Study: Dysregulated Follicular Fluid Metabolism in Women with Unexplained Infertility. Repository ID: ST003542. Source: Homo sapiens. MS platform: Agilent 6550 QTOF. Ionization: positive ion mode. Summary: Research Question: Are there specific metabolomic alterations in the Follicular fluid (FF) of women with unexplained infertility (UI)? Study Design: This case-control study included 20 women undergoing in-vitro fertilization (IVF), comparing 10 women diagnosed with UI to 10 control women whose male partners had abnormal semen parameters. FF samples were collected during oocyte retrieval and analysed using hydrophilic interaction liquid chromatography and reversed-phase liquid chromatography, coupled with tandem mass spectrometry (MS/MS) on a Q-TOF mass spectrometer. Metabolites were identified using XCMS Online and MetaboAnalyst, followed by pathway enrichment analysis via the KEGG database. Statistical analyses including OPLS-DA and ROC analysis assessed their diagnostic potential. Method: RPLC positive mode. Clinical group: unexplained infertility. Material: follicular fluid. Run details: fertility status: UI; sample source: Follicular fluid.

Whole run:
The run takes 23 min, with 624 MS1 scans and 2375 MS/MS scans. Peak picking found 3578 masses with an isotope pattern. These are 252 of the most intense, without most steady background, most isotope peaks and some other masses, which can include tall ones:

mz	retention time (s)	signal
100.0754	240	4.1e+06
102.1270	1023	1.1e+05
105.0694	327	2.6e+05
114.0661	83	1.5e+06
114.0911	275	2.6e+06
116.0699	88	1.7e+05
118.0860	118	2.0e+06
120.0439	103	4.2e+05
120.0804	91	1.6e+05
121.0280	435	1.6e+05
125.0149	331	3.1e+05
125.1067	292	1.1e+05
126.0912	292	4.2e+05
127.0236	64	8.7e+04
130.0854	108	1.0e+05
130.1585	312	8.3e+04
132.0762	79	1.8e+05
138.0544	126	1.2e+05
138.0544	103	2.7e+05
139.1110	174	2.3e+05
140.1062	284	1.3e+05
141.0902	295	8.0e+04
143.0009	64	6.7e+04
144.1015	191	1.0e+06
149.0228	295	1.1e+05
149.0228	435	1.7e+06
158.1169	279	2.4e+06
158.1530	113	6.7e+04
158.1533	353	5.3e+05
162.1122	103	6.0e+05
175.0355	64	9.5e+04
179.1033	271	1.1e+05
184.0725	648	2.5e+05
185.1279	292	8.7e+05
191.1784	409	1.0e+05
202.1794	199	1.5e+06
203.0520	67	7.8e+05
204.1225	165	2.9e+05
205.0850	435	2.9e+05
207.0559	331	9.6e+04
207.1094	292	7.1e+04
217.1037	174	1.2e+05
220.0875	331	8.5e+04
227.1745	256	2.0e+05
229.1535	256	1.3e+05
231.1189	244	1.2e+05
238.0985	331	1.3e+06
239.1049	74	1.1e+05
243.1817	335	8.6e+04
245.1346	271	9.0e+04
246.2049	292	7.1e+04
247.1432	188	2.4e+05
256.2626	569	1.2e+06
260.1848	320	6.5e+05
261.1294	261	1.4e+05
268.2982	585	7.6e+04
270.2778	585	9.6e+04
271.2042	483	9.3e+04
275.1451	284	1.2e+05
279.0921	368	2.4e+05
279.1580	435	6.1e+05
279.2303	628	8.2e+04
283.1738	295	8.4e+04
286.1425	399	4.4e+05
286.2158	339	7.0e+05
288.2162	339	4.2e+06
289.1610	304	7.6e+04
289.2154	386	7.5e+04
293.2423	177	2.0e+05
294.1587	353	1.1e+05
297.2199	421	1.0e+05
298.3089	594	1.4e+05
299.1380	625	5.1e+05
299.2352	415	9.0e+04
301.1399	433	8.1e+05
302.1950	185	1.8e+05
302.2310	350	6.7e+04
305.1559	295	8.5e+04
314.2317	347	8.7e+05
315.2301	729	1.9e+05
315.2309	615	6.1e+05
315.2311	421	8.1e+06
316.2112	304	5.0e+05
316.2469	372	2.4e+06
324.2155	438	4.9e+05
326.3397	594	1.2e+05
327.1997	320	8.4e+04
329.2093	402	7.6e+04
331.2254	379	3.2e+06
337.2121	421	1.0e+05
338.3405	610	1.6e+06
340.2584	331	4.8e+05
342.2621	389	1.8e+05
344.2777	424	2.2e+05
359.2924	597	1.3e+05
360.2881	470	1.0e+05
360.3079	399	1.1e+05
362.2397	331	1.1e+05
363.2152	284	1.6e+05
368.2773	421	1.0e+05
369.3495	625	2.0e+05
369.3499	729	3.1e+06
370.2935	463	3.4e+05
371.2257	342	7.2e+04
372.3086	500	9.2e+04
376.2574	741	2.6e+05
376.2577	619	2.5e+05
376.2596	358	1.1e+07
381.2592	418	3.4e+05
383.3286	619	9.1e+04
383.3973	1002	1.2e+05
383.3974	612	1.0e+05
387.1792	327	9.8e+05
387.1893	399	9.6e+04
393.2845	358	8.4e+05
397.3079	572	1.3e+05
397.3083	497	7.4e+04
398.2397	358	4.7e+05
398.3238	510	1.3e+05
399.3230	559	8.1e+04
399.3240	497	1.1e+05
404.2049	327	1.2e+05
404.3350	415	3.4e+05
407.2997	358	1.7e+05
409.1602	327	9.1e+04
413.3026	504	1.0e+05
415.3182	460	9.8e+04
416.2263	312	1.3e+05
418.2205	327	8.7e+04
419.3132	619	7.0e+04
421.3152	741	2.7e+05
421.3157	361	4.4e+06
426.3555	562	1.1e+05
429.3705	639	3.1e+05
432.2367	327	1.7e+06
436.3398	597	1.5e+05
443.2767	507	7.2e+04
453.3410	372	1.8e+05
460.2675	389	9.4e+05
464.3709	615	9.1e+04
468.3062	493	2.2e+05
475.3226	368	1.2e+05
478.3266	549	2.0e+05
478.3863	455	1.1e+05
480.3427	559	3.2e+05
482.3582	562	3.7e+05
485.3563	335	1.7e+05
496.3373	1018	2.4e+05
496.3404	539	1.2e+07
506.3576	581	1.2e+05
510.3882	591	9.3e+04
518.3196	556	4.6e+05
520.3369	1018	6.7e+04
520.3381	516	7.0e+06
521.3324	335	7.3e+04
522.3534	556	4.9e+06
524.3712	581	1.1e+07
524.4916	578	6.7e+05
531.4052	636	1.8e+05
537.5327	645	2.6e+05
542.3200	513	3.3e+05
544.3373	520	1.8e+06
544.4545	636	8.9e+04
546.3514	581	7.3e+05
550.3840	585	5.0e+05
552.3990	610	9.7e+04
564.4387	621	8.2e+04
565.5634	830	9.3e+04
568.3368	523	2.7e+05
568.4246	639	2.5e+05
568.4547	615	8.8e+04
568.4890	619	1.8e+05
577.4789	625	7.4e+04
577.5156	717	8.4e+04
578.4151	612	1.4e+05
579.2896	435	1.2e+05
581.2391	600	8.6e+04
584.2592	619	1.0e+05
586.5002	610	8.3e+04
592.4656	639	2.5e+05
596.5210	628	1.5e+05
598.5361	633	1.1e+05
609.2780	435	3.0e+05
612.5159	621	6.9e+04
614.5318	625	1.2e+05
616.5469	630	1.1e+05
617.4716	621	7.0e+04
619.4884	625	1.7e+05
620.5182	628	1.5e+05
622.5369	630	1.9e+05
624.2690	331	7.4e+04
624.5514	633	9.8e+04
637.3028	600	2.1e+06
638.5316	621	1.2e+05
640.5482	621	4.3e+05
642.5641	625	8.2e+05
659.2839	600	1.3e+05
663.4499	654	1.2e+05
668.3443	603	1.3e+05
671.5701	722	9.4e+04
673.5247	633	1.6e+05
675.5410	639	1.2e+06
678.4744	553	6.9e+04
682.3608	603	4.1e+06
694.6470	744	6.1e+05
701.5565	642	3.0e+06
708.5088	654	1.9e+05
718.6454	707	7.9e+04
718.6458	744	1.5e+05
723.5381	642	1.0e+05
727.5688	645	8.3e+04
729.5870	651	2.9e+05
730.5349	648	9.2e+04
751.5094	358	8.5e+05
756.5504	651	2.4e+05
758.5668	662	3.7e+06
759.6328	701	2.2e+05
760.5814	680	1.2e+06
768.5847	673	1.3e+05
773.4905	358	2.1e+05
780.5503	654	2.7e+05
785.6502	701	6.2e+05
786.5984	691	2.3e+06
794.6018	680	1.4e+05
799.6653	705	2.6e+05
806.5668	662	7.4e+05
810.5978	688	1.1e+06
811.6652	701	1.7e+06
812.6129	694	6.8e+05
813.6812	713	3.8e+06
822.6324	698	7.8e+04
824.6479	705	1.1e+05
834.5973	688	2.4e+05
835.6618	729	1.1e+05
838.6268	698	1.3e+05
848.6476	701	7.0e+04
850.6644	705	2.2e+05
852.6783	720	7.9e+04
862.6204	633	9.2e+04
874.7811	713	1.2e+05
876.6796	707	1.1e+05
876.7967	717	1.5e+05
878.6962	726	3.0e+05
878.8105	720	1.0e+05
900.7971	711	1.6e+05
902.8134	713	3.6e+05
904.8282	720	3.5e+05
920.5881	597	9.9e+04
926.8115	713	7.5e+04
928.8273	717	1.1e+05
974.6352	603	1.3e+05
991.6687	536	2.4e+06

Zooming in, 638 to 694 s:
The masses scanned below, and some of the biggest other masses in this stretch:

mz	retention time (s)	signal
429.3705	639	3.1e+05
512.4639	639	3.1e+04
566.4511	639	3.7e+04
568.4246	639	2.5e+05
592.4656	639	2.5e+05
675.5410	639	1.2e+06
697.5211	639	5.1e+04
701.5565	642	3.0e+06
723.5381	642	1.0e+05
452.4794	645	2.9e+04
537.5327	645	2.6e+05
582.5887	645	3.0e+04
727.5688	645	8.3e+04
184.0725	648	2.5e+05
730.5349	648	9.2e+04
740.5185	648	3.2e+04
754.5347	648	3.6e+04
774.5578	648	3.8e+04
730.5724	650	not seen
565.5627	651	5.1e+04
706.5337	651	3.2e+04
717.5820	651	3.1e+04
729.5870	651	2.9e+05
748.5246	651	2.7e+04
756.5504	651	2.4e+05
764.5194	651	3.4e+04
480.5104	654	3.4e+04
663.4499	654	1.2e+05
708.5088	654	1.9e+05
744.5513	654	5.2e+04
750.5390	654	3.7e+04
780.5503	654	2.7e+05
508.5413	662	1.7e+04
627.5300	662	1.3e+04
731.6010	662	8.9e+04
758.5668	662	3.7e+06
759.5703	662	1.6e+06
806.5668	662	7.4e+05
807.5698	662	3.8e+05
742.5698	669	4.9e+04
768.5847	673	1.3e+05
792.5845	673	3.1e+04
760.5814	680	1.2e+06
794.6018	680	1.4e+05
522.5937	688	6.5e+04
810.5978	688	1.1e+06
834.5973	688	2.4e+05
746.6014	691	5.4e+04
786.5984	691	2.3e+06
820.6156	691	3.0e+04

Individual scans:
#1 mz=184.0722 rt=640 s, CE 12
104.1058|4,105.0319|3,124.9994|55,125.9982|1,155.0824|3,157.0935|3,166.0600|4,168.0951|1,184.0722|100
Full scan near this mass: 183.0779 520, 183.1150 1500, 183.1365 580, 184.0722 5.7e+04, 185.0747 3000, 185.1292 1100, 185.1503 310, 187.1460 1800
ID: Composition C5H15NO4P+; not identified further. A better scan would help confirm this.
Annotated peaks:
  184.0722 precursor
  124.9994 C2H6O4P+ loss of C3H9N
  104.1058 C5H14NO+ loss of HPO3

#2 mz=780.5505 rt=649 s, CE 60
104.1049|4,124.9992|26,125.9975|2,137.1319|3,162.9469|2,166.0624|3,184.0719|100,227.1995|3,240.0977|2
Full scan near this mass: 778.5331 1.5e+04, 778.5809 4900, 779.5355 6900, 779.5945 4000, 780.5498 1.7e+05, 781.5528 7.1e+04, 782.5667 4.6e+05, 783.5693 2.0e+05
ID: Ion C44H79NO8P+, likely [M+H]+ of C44H78NO8P; structure open.
Annotated peaks:
  184.0719 C5H15NO4P+
  124.9992 C2H6O4P+

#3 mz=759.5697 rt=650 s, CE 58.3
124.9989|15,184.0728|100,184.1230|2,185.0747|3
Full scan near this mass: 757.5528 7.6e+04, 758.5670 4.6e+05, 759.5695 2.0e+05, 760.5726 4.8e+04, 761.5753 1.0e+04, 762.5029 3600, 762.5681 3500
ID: Tentatively the lipid PC 34:2 (C42H80NO8P, [M+H]+). What was isolated is the M+1 isotope of that ion.

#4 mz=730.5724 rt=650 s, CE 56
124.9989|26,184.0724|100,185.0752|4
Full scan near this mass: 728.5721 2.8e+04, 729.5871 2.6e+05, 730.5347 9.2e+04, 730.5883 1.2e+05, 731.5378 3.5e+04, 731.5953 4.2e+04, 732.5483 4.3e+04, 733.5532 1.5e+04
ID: Composition C41H81NO7P+; not identified further.
Annotated peaks:
  184.0724 C5H15NO4P+
  124.9989 C2H6O4P+

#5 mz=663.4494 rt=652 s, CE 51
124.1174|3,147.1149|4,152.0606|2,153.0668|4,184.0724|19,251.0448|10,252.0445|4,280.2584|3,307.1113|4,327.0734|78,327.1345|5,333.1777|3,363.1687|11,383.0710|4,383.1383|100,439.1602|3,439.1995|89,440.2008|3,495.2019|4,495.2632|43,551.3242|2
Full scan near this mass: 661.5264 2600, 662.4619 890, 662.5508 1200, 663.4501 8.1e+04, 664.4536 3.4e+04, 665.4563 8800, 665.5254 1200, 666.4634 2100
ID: [M+H]+ of C42H63O4P; probably Tris(2,4-di-tert-butylphenyl)phosphate, CC(C)(C)c1ccc(OP(=O)(Oc2ccc(C(C)(C)C)cc2C(C)(C)C)Oc2ccc(C(C)(C)C)cc2C(C)(C)C)c(C(C)(C)C)c1 or a near isomer.
Annotated peaks:
  495.2632 C30H40O4P+
  439.1995 C26H32O4P+
  383.1383 C22H24O4P+
  363.1687 C20H28O4P+
  307.1113 C23H15O+
  251.0448 C12H12O4P+
Candidates for C42H63O4P [M+H]+, with the chance of each:
  Tris(2,4-di-tert-butylphenyl)phosphate, CC(C)(C)c1ccc(OP(=O)(Oc2ccc(C(C)(C)C)cc2C(C)(C)C)Oc2ccc(C(C)(C)C)cc2C(C)(C)C)c(C(C)(C)C)c1, p=0.41
  tris(3,5-ditert-butylphenyl) phosphate, CC(C)(C)c1cc(OP(=O)(Oc2cc(C(C)(C)C)cc(C(C)(C)C)c2)Oc2cc(C(C)(C)C)cc(C(C)(C)C)c2)cc(C(C)(C)C)c1, p=0.03
  not listed, p=0.56

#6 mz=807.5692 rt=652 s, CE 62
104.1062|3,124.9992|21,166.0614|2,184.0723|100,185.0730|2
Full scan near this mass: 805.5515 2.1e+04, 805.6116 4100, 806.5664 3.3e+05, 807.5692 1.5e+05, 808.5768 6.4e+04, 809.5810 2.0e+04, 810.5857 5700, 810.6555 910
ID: Probably PC 38:6, C46H80NO8P, as [M+H]+. What was isolated is the M+1 isotope of that ion.

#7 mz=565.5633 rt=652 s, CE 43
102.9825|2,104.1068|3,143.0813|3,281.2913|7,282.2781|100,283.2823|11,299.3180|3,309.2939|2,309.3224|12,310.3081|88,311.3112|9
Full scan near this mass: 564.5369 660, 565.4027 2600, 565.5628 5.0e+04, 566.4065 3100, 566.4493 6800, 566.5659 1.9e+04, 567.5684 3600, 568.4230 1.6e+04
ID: [M+H]+ of C36H72N2O2; probably N-[2-(hexadecanoylamino)ethyl]octadecanamide, CCCCCCCCCCCCCCCCCC(=O)NCCNC(=O)CCCCCCCCCCCCCCC or a near isomer.
Annotated peaks:
  310.3081 C20H40NO+
  282.2781 C18H36NO+

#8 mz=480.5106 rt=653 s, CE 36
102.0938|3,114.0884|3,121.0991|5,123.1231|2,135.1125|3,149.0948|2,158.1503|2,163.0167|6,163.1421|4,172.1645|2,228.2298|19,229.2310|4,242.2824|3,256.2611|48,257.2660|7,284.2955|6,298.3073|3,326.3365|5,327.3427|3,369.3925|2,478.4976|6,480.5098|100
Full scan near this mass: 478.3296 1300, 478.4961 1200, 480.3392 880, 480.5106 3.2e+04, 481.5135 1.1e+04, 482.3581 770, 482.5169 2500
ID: Ion C32H66NO+, likely [M+H]+ of C32H65NO; structure open.
Annotated peaks:
  480.5098 precursor
  298.3073 C19H40NO+
  256.2611 C16H34NO+
  242.2824 C16H36N+
  228.2298 C14H30NO+
Candidates for C32H65NO [M+H]+, with the chance of each:
  N-hexadecylhexadecanamide, CCCCCCCCCCCCCCCCNC(=O)CCCCCCCCCCCCCCC, p=0.48
  N-octadecyltetradecanamide, CCCCCCCCCCCCCCCCCCNC(=O)CCCCCCCCCCCCC, p=0.09
  not listed, p=0.43

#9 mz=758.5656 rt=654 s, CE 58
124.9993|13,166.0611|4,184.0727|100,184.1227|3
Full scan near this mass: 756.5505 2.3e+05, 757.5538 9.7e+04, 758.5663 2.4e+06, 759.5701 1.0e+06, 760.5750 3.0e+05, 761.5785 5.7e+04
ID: Level 3: PC 34:2 | C42H80NO8P | [M+H]+. Sum composition; the individual chains are not resolved.
Annotated peaks:
  184.0727 C5H15NO4P+
  124.9993 C2H6O4P+

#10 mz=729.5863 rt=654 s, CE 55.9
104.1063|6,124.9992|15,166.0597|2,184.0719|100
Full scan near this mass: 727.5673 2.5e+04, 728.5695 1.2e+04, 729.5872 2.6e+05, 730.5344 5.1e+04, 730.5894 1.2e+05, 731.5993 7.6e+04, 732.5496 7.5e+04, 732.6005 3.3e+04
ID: [M+H]+ of SM 36:2;O2, C41H81N2O6P (rule-based lipid annotation). Sum composition; the individual chains are not resolved.
Annotated peaks:
  184.0719 C5H15NO4P+
  124.9992 C2H6O4P+
  104.1063 C5H14NO+

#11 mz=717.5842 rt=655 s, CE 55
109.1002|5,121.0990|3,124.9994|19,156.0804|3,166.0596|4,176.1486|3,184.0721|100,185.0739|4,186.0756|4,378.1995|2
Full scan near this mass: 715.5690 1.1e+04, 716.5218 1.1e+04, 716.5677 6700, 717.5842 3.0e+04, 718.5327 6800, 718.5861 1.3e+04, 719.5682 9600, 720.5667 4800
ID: SM 35:1;O2, C40H81N2O6P, [M+H]+; sphingomyelin by its class-specific fragments.
Annotated peaks:
  184.0721 C5H15NO4P+
  124.9994 C2H6O4P+
  109.1002 C8H13+

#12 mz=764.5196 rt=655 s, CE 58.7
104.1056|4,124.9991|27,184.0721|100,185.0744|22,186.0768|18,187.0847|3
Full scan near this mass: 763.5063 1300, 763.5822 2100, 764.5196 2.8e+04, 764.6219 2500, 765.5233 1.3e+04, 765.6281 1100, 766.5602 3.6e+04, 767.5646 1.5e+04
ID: Composition C43H75NO8P+; not identified further. Likely class: Glycerophospholipids.
Annotated peaks:
  184.0721 C5H15NO4P+
  124.9991 C2H6O4P+
  104.1056 C5H14NO+

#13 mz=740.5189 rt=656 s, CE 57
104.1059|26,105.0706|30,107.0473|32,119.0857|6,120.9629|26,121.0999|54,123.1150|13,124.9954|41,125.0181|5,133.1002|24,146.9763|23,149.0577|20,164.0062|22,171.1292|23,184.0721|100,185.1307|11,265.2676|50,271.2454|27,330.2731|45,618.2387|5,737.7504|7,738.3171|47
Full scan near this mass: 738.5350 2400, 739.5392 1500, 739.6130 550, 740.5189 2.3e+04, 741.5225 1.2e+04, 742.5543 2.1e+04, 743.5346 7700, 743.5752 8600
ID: Best ion formula, uncertain: C41H75NO8P+.
Annotated peaks:
  185.1307 C14H17+
  184.0721 C5H15NO4P+
  133.1002 C10H13+
  121.0999 C9H13+
  119.0857 C9H11+
  104.1059 C5H14NO+

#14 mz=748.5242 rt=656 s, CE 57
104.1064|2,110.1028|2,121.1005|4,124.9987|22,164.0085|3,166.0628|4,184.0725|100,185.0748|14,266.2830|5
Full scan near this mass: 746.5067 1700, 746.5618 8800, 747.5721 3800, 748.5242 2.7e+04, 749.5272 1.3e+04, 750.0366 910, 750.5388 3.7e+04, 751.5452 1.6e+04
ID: Best ion formula, uncertain: C43H75NO7P+.
Annotated peaks:
  266.2830 C18H36N+
  184.0725 C5H15NO4P+
  124.9987 C2H6O4P+

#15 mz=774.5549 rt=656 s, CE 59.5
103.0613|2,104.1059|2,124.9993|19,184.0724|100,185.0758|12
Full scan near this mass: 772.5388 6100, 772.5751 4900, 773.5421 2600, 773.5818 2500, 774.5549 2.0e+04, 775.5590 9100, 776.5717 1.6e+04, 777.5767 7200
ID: Ion C42H81NO9P+, likely [M+H]+ of C42H80NO9P; structure open. Likely class: Glycerophospholipids.
Annotated peaks:
  184.0724 C5H15NO4P+
  124.9993 C2H6O4P+

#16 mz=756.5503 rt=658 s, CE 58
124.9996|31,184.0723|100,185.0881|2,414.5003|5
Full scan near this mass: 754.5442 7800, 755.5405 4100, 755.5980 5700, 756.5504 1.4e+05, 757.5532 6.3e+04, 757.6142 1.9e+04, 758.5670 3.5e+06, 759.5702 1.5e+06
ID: Fragments are those of a phosphatidylcholine. Mass fits PC 34:3, C42H78NO8P, as [M+H]+.
Annotated peaks:
  184.0723 C5H15NO4P+
  124.9996 C2H6O4P+

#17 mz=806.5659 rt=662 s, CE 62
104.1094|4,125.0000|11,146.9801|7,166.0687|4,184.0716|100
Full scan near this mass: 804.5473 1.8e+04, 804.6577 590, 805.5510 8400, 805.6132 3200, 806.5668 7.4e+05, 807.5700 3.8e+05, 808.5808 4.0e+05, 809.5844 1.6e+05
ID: Ion C46H81NO8P+, likely [M+H]+ of C46H80NO8P; structure open. Likely class: Glycerophospholipids. A better scan would help confirm this.
Annotated peaks:
  184.0716 C5H15NO4P+
  125.0000 C2H6O4P+

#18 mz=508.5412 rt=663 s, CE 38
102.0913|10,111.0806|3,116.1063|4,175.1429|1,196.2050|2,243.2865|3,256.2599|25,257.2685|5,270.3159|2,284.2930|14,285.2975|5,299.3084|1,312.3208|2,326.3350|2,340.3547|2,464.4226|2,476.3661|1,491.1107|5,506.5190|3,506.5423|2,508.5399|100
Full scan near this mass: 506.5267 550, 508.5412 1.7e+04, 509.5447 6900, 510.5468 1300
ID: Best ion formula, uncertain: C34H70NO+. A better scan would help confirm this.

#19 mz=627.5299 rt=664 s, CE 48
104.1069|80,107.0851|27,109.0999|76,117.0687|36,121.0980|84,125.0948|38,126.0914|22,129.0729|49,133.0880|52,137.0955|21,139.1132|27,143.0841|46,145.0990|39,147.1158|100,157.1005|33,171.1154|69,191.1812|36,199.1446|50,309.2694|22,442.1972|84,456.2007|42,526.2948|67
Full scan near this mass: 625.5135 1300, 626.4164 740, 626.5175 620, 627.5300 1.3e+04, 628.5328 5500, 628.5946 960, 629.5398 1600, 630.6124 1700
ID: Best ion formula, uncertain: C41H71O4+. Some main peaks are unassigned, so the spectrum may be mixed.

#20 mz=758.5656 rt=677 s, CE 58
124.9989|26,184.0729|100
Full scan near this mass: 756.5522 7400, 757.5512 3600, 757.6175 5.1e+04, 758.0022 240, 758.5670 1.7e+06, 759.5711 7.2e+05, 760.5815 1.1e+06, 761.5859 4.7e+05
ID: Lipid: PC 34:2 (C42H80NO8P, [M+H]+).
Annotated peaks:
  184.0729 C5H15NO4P+
  124.9989 C2H6O4P+

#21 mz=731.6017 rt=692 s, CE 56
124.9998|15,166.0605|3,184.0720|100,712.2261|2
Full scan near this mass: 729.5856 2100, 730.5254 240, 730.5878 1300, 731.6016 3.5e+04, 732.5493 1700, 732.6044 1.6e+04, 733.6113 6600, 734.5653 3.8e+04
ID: Fragments are those of a sphingomyelin. Mass fits SM 36:1;O2, C41H83N2O6P, as [M+H]+. Only the total of carbons and double bonds is known.
Annotated peaks:
  184.0720 C5H15NO4P+
  124.9998 C2H6O4P+

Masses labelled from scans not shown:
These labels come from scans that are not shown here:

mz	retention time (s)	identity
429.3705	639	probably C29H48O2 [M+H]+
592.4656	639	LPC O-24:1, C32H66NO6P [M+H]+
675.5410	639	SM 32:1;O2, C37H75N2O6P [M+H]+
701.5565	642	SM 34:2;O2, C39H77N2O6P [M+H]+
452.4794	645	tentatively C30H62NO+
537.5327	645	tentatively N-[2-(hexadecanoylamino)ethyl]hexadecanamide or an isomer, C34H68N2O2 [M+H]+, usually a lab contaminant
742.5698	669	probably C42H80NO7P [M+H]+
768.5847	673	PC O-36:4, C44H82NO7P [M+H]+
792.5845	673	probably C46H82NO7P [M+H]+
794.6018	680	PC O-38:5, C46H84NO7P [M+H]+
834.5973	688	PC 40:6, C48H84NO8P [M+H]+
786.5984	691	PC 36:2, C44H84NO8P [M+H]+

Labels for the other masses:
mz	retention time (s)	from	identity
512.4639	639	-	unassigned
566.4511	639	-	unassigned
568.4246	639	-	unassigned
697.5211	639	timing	probably [M+Na]+ of the molecule that gives 675.5410 (SM 32:1;O2)
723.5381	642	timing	probably [M+Na]+ of the molecule that gives 701.5565 (SM 34:2;O2)
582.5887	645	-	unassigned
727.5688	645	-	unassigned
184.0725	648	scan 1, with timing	C5H15NO4P+, probably an in-source fragment of the molecule that gives 729.5870 (SM 36:2;O2)
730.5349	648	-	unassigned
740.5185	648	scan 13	tentatively C41H75NO8P+
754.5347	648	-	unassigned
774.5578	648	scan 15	probably C42H80NO9P [M+H]+
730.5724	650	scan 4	C41H81NO7P+ (not in the survey scan, so doubtful)
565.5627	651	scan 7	likely N-[2-(hexadecanoylamino)ethyl]octadecanamide or an isomer, C36H72N2O2 [M+H]+, usually a lab contaminant
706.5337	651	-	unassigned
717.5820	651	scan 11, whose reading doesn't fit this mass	unassigned
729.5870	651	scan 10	SM 36:2;O2, C41H81N2O6P [M+H]+
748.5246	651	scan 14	tentatively C43H75NO7P+
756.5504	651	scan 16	PC 34:3, C42H78NO8P [M+H]+
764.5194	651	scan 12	C43H75NO8P+
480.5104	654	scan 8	probably C32H65NO [M+H]+
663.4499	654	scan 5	likely Tris(2,4-di-tert-butylphenyl)phosphate or an isomer, C42H63O4P [M+H]+, usually a lab contaminant
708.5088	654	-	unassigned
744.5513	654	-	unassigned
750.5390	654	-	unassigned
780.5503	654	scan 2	probably C44H78NO8P [M+H]+
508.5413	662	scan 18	tentatively C34H70NO+
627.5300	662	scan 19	tentatively C41H71O4+ (the spectrum may be mixed)
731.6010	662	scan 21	SM 36:1;O2, C41H83N2O6P [M+H]+
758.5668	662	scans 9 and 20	PC 34:2, C42H80NO8P [M+H]+
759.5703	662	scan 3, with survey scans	probably an isotope peak of 758.5668
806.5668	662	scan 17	probably C46H80NO8P [M+H]+
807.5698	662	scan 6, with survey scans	probably an isotope peak of 806.5668
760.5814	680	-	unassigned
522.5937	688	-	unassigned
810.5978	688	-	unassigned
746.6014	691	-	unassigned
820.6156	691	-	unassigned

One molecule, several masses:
- At 639 s, 2 masses probably come from one molecule, SM 32:1;O2 (C37H75N2O6P): 675.5410 [M+H]+ and 697.5211 [M+Na]+.
- At 642 s, 2 masses probably come from one molecule, SM 34:2;O2 (C39H77N2O6P): 701.5565 [M+H]+ and 723.5381 [M+Na]+.
- At 651 s, 2 masses probably come from one molecule, SM 36:2;O2 (C41H81N2O6P): 729.5870 [M+H]+ and 184.0725 fragment.